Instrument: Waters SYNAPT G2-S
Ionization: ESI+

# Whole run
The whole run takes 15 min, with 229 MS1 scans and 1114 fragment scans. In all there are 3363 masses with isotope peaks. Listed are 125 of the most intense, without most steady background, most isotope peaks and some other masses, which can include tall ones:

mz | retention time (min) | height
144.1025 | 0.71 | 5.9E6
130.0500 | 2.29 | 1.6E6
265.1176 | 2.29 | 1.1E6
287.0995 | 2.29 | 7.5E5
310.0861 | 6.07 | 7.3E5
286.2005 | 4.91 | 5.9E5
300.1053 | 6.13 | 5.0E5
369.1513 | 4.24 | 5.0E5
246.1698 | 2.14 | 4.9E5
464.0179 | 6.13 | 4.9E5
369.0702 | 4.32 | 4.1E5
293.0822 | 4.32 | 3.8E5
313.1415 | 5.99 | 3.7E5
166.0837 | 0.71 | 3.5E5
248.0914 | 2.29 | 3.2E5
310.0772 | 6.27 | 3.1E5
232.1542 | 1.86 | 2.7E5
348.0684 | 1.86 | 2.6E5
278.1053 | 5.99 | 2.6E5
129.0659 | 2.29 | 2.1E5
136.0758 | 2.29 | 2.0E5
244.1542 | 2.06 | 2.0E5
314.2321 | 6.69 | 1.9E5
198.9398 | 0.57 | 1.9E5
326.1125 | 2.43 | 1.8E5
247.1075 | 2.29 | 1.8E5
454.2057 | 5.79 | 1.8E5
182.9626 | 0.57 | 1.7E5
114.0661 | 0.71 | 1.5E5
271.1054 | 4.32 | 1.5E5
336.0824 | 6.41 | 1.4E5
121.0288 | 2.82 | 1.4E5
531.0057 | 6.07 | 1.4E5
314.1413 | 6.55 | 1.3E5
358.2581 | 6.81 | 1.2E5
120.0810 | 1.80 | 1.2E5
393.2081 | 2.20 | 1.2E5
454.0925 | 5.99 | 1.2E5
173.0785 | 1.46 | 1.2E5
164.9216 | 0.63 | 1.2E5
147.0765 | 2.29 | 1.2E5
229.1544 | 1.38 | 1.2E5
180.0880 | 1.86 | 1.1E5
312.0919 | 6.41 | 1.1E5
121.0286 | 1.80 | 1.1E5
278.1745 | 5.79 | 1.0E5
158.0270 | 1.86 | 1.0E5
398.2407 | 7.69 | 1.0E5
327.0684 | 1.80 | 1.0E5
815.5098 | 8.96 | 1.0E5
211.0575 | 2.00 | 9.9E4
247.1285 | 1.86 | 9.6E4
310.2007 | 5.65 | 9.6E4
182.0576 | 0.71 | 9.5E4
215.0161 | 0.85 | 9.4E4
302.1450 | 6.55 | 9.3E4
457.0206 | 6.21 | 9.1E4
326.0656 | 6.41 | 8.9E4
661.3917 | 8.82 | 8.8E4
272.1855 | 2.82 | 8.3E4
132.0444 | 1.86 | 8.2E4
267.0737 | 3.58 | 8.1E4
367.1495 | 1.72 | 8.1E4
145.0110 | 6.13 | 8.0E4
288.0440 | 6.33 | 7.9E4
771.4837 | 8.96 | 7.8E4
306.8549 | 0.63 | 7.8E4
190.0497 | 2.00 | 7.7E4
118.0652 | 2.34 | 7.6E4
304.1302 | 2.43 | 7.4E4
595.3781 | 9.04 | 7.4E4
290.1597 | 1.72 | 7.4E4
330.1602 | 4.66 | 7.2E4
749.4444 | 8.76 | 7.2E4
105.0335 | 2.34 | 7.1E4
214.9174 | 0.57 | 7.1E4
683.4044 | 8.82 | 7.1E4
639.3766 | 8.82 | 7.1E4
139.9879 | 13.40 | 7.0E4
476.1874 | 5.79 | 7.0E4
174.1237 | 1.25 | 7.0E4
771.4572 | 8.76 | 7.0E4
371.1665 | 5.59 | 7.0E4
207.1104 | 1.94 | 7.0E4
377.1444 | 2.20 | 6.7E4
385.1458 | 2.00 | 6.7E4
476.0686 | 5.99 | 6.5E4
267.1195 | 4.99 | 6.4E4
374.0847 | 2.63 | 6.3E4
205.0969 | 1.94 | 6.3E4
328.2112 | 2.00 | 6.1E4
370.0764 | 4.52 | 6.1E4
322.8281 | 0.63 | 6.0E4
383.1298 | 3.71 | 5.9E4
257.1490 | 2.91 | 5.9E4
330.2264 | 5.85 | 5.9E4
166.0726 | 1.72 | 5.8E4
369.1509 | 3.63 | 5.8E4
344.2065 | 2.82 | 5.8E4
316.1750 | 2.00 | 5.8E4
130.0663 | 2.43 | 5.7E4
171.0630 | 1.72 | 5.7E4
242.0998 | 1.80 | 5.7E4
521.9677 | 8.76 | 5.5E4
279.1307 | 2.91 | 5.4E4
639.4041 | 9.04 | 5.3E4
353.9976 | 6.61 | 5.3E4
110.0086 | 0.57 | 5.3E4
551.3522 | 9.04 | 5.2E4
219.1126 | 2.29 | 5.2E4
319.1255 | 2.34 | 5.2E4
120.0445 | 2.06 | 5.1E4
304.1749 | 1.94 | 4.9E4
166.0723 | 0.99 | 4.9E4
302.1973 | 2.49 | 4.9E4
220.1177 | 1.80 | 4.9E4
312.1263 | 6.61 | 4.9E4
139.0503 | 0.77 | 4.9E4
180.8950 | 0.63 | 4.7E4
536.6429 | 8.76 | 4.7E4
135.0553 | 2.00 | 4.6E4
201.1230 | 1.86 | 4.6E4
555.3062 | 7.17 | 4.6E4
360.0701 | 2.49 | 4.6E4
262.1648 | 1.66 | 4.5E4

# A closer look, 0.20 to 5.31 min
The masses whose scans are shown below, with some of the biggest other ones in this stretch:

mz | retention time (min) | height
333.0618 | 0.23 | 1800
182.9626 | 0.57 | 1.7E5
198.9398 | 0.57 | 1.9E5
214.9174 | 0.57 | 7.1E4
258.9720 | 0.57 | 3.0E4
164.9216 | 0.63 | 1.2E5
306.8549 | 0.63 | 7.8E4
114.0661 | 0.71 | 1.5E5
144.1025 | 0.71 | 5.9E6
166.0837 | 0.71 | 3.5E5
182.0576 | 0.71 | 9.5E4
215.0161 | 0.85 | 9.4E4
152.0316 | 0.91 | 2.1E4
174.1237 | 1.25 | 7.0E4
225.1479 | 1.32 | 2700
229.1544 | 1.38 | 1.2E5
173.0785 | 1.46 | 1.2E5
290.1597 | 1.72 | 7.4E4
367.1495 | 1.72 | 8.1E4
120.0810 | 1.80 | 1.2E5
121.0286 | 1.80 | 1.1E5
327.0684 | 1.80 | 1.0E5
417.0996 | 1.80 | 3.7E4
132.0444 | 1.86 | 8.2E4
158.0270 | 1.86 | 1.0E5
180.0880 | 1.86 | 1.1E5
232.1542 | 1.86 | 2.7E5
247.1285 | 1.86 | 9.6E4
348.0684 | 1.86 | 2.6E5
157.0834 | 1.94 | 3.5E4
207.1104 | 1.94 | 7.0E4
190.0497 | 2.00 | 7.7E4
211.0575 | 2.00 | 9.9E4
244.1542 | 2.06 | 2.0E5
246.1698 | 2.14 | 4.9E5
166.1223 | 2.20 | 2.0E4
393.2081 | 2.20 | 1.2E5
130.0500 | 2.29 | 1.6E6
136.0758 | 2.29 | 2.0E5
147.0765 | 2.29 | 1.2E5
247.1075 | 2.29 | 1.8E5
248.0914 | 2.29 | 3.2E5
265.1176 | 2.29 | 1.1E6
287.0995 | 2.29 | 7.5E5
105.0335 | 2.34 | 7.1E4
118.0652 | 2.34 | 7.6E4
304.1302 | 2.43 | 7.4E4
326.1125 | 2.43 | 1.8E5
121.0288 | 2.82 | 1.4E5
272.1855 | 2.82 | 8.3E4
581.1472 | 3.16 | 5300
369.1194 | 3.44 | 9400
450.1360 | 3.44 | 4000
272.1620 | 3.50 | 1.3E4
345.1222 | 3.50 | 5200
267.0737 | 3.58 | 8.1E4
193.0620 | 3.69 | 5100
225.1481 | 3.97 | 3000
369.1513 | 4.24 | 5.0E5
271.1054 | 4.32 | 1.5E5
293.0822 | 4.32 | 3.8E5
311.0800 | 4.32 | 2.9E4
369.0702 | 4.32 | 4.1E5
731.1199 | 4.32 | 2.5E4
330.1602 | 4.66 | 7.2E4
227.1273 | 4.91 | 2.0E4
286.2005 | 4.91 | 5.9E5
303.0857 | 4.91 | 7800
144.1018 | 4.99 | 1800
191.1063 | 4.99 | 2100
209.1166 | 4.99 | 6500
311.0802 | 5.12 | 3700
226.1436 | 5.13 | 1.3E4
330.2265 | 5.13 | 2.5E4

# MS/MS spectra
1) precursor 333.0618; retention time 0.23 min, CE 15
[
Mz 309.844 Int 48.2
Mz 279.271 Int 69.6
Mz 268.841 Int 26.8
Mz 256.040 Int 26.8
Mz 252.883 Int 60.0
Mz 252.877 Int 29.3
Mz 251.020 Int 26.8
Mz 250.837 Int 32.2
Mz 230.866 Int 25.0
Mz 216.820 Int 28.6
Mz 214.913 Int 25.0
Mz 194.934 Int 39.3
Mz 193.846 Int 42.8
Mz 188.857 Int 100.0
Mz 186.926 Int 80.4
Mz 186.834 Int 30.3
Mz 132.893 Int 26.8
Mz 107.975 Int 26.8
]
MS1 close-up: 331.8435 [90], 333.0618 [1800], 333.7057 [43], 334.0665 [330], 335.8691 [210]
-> Tentative composition C12H14N4NaO4S+. This ion alone may not settle the call. Much of the strong signal is not assigned to this ion.

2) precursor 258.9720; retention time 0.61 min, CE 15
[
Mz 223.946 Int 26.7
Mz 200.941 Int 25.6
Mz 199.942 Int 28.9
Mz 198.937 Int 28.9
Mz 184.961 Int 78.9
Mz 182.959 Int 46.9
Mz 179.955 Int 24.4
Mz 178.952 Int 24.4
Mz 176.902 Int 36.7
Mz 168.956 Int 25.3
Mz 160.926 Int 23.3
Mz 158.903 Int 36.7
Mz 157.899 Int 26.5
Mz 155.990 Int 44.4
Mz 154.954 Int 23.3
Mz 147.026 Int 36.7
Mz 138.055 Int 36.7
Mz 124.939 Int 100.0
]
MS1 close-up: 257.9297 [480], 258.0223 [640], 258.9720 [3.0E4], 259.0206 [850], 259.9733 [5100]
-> Likely inorganic or metal-containing ion. This scan alone may not settle the call.

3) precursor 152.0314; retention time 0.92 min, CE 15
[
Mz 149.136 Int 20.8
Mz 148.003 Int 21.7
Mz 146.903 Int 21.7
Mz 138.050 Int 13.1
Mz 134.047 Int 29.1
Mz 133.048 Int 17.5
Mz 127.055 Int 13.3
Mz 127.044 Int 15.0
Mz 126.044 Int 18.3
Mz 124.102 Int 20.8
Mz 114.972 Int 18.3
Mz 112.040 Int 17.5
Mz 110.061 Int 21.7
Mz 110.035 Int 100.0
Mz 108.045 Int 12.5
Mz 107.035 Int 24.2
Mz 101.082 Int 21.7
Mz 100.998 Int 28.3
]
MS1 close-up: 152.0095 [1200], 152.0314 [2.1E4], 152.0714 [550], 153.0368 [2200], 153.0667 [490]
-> By mass alone: 112.040 C5H6NO2+. No formula scored well. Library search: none.

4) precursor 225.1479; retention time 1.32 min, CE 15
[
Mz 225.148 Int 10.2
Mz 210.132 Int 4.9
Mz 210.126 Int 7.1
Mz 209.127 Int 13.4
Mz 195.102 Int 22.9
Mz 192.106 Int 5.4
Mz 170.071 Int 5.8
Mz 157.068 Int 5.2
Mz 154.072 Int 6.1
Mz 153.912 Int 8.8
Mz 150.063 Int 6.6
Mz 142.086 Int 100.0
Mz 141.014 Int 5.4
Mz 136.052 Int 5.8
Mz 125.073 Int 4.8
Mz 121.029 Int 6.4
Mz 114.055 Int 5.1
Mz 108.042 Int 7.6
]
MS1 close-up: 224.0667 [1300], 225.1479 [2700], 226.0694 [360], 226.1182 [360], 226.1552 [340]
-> Tentative composition C13H21O3+. This spectrum alone may not be enough to confirm it. Much of the strong signal is not assigned to this ion.

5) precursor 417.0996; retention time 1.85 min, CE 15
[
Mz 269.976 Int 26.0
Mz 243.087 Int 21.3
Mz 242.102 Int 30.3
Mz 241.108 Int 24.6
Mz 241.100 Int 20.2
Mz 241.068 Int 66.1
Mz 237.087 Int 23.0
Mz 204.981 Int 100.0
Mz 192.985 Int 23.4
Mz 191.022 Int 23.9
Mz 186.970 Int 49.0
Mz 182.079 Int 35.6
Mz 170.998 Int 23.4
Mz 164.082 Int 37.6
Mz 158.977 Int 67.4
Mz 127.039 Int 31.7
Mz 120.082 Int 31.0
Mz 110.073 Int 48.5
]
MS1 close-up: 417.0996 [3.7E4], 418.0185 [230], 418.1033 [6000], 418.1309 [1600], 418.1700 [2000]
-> Mass differences fit C6H8O6 to 241.068. Candidate ion formulas, none certain: C16H21N2O9S+, score 0.10. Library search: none.

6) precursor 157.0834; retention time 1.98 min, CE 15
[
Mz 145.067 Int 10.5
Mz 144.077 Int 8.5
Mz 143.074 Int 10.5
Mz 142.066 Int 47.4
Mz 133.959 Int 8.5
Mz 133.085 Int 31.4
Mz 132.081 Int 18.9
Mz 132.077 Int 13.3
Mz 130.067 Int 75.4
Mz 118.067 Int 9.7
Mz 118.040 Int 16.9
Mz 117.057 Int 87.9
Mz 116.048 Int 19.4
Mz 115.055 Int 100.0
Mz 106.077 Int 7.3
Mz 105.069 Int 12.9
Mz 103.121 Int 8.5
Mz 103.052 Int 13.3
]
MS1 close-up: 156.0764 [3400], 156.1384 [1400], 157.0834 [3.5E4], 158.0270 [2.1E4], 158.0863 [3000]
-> Mass differences fit 3 H2O to 103.052. No formula scored well. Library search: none.

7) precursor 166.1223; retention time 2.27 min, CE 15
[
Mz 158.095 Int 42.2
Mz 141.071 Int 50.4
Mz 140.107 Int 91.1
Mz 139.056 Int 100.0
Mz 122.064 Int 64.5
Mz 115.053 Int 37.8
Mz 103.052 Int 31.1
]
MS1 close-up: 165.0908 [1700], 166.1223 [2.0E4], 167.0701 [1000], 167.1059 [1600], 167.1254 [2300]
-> Tentative composition C10H16NO+. Much of the strong signal is not assigned to this ion.

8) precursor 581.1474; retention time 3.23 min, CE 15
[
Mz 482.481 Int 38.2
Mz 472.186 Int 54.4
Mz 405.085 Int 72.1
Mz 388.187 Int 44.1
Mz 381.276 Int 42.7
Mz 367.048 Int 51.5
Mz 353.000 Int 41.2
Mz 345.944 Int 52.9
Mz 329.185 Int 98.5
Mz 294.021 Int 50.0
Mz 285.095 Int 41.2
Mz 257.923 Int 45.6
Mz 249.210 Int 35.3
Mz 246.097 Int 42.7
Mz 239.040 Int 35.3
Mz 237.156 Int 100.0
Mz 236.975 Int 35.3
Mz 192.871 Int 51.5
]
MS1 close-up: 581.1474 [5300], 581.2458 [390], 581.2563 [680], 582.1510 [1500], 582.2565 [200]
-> Ion formula C26H29O15+; adduct and structure open. This scan alone may not settle the call. Much of the strong signal is not assigned to this ion.

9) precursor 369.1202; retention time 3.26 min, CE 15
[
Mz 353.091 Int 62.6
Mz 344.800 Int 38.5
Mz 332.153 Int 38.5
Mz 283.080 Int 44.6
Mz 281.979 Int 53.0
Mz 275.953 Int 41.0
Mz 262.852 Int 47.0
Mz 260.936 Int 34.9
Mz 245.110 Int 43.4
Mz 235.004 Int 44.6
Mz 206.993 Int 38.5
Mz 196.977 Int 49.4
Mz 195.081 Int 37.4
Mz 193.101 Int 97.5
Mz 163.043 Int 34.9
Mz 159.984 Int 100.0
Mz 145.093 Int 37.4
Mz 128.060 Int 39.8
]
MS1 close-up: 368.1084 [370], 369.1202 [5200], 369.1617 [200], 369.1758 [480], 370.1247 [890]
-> No formula scored well. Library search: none.

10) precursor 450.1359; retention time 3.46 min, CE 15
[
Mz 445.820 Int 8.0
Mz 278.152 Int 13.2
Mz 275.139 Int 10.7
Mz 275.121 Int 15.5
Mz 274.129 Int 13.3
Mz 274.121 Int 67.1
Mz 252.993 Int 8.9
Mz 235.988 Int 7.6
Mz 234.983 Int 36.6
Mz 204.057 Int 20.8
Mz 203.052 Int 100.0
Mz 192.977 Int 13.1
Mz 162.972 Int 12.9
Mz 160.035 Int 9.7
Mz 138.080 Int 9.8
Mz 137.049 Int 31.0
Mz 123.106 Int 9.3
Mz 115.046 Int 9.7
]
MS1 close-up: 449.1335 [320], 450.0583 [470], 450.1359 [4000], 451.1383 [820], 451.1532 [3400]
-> No formula scored well. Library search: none.

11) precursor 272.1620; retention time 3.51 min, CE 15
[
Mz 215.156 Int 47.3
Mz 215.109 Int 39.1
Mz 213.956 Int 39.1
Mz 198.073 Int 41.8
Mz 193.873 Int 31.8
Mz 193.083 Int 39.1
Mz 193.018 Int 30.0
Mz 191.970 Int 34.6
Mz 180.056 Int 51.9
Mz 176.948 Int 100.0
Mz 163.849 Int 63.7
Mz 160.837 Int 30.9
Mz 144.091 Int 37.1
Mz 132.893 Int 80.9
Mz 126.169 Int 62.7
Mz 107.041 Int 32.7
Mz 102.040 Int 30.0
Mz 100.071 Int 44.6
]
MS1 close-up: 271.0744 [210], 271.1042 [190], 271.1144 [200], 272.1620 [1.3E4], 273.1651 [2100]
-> No formula scored well. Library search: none.

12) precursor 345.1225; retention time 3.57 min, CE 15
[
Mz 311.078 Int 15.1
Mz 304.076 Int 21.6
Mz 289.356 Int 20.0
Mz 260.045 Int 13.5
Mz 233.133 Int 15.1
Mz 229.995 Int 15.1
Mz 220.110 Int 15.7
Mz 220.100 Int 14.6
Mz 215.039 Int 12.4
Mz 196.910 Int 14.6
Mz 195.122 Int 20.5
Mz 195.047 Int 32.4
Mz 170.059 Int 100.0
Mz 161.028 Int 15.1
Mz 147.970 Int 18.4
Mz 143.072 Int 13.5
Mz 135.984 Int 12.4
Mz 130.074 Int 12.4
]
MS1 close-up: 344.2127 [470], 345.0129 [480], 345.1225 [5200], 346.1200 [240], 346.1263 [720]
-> Candidate ion formulas, none certain: C13H21N4O5S+, score 0.09. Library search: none.

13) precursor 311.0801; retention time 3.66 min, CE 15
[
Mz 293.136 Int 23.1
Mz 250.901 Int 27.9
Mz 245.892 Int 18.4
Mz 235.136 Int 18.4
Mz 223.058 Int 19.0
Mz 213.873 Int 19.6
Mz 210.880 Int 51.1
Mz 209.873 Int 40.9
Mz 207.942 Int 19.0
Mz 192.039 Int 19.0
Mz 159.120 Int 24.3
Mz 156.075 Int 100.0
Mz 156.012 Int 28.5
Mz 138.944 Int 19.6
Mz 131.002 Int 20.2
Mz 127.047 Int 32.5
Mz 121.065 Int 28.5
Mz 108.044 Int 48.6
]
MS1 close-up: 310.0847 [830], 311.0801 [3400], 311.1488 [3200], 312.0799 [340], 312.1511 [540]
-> Tentative composition C12H15N4O4S+. Much of the strong signal is not assigned to this ion. The spectrum may be mixed.

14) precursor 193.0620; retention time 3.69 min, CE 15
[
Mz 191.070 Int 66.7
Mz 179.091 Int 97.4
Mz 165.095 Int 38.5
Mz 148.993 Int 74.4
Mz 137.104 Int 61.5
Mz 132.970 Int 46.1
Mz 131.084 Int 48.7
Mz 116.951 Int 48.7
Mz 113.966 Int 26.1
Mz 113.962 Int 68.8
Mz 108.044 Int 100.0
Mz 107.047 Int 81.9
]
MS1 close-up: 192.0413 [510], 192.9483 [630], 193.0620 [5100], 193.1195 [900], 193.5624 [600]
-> Tentative composition C12H10NaO+. This ion alone may not settle the call. Much of the strong signal is not assigned to this ion.

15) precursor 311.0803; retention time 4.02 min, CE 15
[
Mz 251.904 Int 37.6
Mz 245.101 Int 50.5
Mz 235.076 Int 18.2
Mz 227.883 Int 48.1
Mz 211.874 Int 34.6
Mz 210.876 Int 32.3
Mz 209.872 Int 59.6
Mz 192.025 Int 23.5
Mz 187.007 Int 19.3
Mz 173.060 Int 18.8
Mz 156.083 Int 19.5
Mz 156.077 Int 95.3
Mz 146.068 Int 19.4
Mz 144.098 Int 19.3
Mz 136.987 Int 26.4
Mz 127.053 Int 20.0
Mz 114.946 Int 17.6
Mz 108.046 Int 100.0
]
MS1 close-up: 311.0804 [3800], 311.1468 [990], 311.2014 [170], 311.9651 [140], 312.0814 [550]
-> Tentatively Sulfadimethoxine, COc1cc(NS(=O)(=O)c2ccc(N)cc2)nc(OC)n1 (C12H14N4O4S, [M+H]+).

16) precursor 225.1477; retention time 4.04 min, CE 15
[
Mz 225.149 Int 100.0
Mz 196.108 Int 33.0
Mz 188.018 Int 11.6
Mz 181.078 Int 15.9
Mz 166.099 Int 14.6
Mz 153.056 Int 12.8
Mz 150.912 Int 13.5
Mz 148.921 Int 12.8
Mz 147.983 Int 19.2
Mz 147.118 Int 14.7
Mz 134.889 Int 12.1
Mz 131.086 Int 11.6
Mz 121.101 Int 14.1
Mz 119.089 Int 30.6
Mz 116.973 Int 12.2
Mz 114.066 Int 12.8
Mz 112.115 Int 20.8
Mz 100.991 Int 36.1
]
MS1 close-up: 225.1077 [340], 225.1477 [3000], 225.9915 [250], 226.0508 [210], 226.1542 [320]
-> By mass alone: 147.118 C11H15+, 121.101 C9H13+. No formula scored well. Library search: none.

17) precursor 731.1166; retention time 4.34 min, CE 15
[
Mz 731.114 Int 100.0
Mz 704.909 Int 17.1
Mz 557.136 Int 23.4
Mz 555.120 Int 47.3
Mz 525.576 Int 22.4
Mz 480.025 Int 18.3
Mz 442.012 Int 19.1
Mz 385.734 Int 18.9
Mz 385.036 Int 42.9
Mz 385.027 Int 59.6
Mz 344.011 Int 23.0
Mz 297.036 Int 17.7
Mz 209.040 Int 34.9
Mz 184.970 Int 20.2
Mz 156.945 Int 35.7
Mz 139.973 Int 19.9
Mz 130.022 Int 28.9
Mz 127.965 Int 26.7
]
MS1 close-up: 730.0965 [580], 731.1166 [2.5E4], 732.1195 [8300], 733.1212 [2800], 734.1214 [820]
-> No formula scored well. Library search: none.

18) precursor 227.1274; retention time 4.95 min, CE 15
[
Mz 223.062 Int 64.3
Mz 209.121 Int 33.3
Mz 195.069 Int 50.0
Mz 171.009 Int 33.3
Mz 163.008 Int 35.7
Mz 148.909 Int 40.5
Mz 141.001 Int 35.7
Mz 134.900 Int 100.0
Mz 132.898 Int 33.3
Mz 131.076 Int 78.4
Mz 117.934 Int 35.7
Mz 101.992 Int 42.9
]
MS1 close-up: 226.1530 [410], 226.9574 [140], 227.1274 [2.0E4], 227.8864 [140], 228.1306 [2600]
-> Tentative composition C12H19O4+. This scan alone may not settle the call. Much of the strong signal is not assigned to this ion.

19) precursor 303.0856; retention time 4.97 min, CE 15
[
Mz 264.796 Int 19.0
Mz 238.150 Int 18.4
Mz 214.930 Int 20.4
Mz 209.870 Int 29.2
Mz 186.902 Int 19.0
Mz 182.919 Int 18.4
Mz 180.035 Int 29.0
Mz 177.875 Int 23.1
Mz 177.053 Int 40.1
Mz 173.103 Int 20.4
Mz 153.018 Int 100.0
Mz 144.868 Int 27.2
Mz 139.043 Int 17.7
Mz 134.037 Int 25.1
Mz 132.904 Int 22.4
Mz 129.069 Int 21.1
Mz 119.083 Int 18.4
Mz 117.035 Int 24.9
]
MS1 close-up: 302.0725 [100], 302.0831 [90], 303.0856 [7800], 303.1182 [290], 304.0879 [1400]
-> Tentative composition C16H15O6+. Much of the strong signal is not assigned to this ion.

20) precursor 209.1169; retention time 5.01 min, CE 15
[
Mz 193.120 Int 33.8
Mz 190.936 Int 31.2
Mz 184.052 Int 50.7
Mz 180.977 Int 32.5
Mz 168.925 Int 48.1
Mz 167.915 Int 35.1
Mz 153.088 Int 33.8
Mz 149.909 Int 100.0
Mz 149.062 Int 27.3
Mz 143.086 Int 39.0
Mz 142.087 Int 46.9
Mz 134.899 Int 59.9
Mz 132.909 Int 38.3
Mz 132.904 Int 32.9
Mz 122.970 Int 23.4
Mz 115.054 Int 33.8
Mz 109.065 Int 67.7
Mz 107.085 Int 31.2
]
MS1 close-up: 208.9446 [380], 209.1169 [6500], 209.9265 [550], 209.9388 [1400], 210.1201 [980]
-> Ion formula C12H17O3+; adduct and structure open. This scan alone may not settle the call. Much of the strong signal is not assigned to this ion.

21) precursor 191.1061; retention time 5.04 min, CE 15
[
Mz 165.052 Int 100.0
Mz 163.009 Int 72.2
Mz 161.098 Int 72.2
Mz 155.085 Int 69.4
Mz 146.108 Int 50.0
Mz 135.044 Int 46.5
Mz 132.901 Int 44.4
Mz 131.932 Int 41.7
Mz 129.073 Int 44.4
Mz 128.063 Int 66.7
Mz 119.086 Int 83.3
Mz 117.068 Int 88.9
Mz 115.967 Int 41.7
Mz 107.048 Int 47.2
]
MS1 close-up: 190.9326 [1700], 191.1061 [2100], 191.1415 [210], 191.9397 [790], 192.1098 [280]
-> Ion formula C12H15O2+; adduct and structure open. The spectrum may be mixed.
Peaks:
  161.098 C11H13O+ (CH2O lost)
  155.085 C12H11+ (2 H2O lost)
  135.044 C8H7O2+ (C4H8 lost)
  119.086 C9H11+ (C3H4O2 lost)
  107.048 C7H7O+ (C5H8O lost)
Structure candidates for C12H14O2 [M+H]+, most likely first:
  0.36 Ligustilide, CCCC=C1OC(=O)C2=C1CCC=C2
  0.12 3-butylidene-3a,4-dihydro-2-benzofuran-1-one, CCCC=C1OC(=O)C2=CC=CCC12
  0.52 none of these

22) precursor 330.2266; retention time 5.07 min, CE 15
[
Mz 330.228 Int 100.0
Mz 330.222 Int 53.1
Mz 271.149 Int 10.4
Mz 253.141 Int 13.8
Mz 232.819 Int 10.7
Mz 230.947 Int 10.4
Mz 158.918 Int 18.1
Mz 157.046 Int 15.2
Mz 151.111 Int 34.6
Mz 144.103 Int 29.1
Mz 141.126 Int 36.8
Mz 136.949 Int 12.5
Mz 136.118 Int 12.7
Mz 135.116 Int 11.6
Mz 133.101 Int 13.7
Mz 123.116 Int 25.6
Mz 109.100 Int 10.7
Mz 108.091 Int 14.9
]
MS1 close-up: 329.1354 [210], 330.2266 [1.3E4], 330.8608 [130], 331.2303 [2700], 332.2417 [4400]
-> Tentative composition C17H32NO5+.

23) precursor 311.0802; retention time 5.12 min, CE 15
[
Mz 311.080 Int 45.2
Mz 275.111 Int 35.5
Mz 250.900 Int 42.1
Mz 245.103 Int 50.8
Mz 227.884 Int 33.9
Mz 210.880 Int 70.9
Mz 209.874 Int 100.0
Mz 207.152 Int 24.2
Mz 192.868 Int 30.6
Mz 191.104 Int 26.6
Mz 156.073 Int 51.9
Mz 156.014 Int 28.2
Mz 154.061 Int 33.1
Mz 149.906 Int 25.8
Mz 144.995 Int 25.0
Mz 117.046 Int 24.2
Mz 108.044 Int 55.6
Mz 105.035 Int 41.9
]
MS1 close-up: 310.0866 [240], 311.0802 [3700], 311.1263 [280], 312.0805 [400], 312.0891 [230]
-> Tentative composition C12H15N4O4S+. Much of the strong signal is not assigned to this ion.

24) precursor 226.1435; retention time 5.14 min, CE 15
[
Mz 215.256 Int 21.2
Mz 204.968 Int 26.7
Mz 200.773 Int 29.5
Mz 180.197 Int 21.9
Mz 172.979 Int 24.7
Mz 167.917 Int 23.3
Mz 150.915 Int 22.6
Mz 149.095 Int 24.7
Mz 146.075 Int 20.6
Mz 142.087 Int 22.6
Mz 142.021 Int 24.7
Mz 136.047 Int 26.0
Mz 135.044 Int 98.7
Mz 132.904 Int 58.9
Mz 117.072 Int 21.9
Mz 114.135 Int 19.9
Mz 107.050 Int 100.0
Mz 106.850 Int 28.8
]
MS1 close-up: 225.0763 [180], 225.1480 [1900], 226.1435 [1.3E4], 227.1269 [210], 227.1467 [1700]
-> Tentative composition C12H20NO3+. Much of the strong signal is not assigned to this ion.

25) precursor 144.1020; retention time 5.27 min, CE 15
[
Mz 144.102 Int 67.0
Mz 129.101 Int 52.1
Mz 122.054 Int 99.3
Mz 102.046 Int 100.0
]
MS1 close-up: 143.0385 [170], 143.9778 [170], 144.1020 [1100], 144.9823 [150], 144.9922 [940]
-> Tentative composition C7H14NO2+. Much of the strong signal is not assigned to this ion. The spectrum may be mixed.

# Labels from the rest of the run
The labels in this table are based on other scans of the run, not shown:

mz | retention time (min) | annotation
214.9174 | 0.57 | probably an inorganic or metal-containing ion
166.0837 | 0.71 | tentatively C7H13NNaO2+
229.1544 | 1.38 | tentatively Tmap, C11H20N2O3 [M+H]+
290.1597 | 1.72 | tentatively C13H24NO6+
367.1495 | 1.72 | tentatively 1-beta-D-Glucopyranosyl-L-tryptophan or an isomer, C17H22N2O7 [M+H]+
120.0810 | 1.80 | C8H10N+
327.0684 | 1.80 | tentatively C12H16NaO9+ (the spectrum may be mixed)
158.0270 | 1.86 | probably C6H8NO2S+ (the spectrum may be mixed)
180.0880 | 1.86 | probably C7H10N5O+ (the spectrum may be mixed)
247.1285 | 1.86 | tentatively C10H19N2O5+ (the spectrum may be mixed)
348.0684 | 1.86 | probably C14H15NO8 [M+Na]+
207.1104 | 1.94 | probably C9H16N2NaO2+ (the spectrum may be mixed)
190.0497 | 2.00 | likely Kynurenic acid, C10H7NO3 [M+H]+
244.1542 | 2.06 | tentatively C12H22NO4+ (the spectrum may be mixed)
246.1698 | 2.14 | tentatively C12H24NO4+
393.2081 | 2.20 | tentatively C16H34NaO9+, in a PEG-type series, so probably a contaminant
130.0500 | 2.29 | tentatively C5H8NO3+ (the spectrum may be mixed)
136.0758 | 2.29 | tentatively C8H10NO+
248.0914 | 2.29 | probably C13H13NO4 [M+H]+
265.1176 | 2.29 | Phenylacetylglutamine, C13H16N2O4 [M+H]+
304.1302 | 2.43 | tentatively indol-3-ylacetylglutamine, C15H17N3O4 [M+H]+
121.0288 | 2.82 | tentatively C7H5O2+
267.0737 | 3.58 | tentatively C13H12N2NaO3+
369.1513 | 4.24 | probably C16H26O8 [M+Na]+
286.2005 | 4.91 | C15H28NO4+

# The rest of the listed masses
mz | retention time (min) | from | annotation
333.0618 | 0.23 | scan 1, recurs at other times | tentatively C12H14N4NaO4S+ (the spectrum may be mixed) (perhaps background, or a peak's tail)
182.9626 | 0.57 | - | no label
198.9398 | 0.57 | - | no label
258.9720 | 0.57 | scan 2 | probably an inorganic or metal-containing ion
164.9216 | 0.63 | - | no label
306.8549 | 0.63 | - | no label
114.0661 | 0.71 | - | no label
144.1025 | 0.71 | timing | probably [M+H]+ of the molecule that gives 166.0837 (tentatively C7H13NO2)
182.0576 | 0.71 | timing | probably [M+K]+ of the molecule that gives 166.0837 (tentatively C7H13NO2)
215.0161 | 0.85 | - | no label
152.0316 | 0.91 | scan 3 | no label
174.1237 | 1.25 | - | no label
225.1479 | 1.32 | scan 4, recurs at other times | tentatively C13H21O3+ (the spectrum may be mixed) (perhaps background, or a peak's tail)
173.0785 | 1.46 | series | likely a PEG-type polymer or detergent, in a series with steps of C2H4O
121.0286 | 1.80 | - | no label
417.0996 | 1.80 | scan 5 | no label
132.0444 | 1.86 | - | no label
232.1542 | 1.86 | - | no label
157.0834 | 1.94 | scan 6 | no label
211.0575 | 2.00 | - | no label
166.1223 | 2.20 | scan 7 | tentatively C10H16NO+ (the spectrum may be mixed)
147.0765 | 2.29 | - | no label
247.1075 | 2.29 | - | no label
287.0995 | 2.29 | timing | probably [M+Na]+ of the molecule that gives 265.1176 (Phenylacetylglutamine)
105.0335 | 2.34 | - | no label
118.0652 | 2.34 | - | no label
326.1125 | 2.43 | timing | probably [M+Na]+ of the molecule that gives 304.1302 (tentatively indol-3-ylacetylglutamine)
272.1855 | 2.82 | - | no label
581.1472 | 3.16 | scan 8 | probably C26H29O15+ (the spectrum may be mixed)
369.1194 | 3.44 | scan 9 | no label
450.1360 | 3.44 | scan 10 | no label
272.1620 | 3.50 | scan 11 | no label
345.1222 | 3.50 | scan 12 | no label
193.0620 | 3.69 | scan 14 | tentatively C12H10NaO+ (the spectrum may be mixed)
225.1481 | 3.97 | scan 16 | no label
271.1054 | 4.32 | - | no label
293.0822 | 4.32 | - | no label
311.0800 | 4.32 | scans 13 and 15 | tentatively Sulfadimethoxine, C12H14N4O4S [M+H]+, often an added standard
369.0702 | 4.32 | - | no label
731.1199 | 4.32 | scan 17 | no label
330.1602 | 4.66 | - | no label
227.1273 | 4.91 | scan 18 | tentatively C12H19O4+ (the spectrum may be mixed)
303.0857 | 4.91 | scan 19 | tentatively C16H15O6+ (the spectrum may be mixed)
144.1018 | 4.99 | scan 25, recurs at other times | tentatively C7H14NO2+ (the spectrum may be mixed) (perhaps background, or a peak's tail)
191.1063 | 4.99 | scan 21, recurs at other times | C12H15O2+ (the spectrum may be mixed) (perhaps background, or a peak's tail)
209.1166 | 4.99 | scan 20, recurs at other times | probably C12H17O3+ (the spectrum may be mixed) (perhaps background, or a peak's tail)
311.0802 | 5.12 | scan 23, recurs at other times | tentatively C12H15N4O4S+ (the spectrum may be mixed) (perhaps background, or a peak's tail)
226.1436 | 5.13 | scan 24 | tentatively C12H20NO3+ (the spectrum may be mixed)
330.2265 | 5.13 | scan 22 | tentatively C17H32NO5+

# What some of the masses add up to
- At 0.71 min, 3 masses probably come from one molecule, C7H13NO2: 166.0837 [M+Na]+, 144.1025 [M+H]+ and 182.0576 [M+K]+.
- At 2.29 min, 2 masses probably come from one molecule, Phenylacetylglutamine (C13H16N2O4): 265.1176 [M+H]+ and 287.0995 [M+Na]+.
- At 2.43 min, 2 masses probably come from one molecule, tentatively indol-3-ylacetylglutamine (C15H17N3O4): 304.1302 [M+H]+ and 326.1125 [M+Na]+.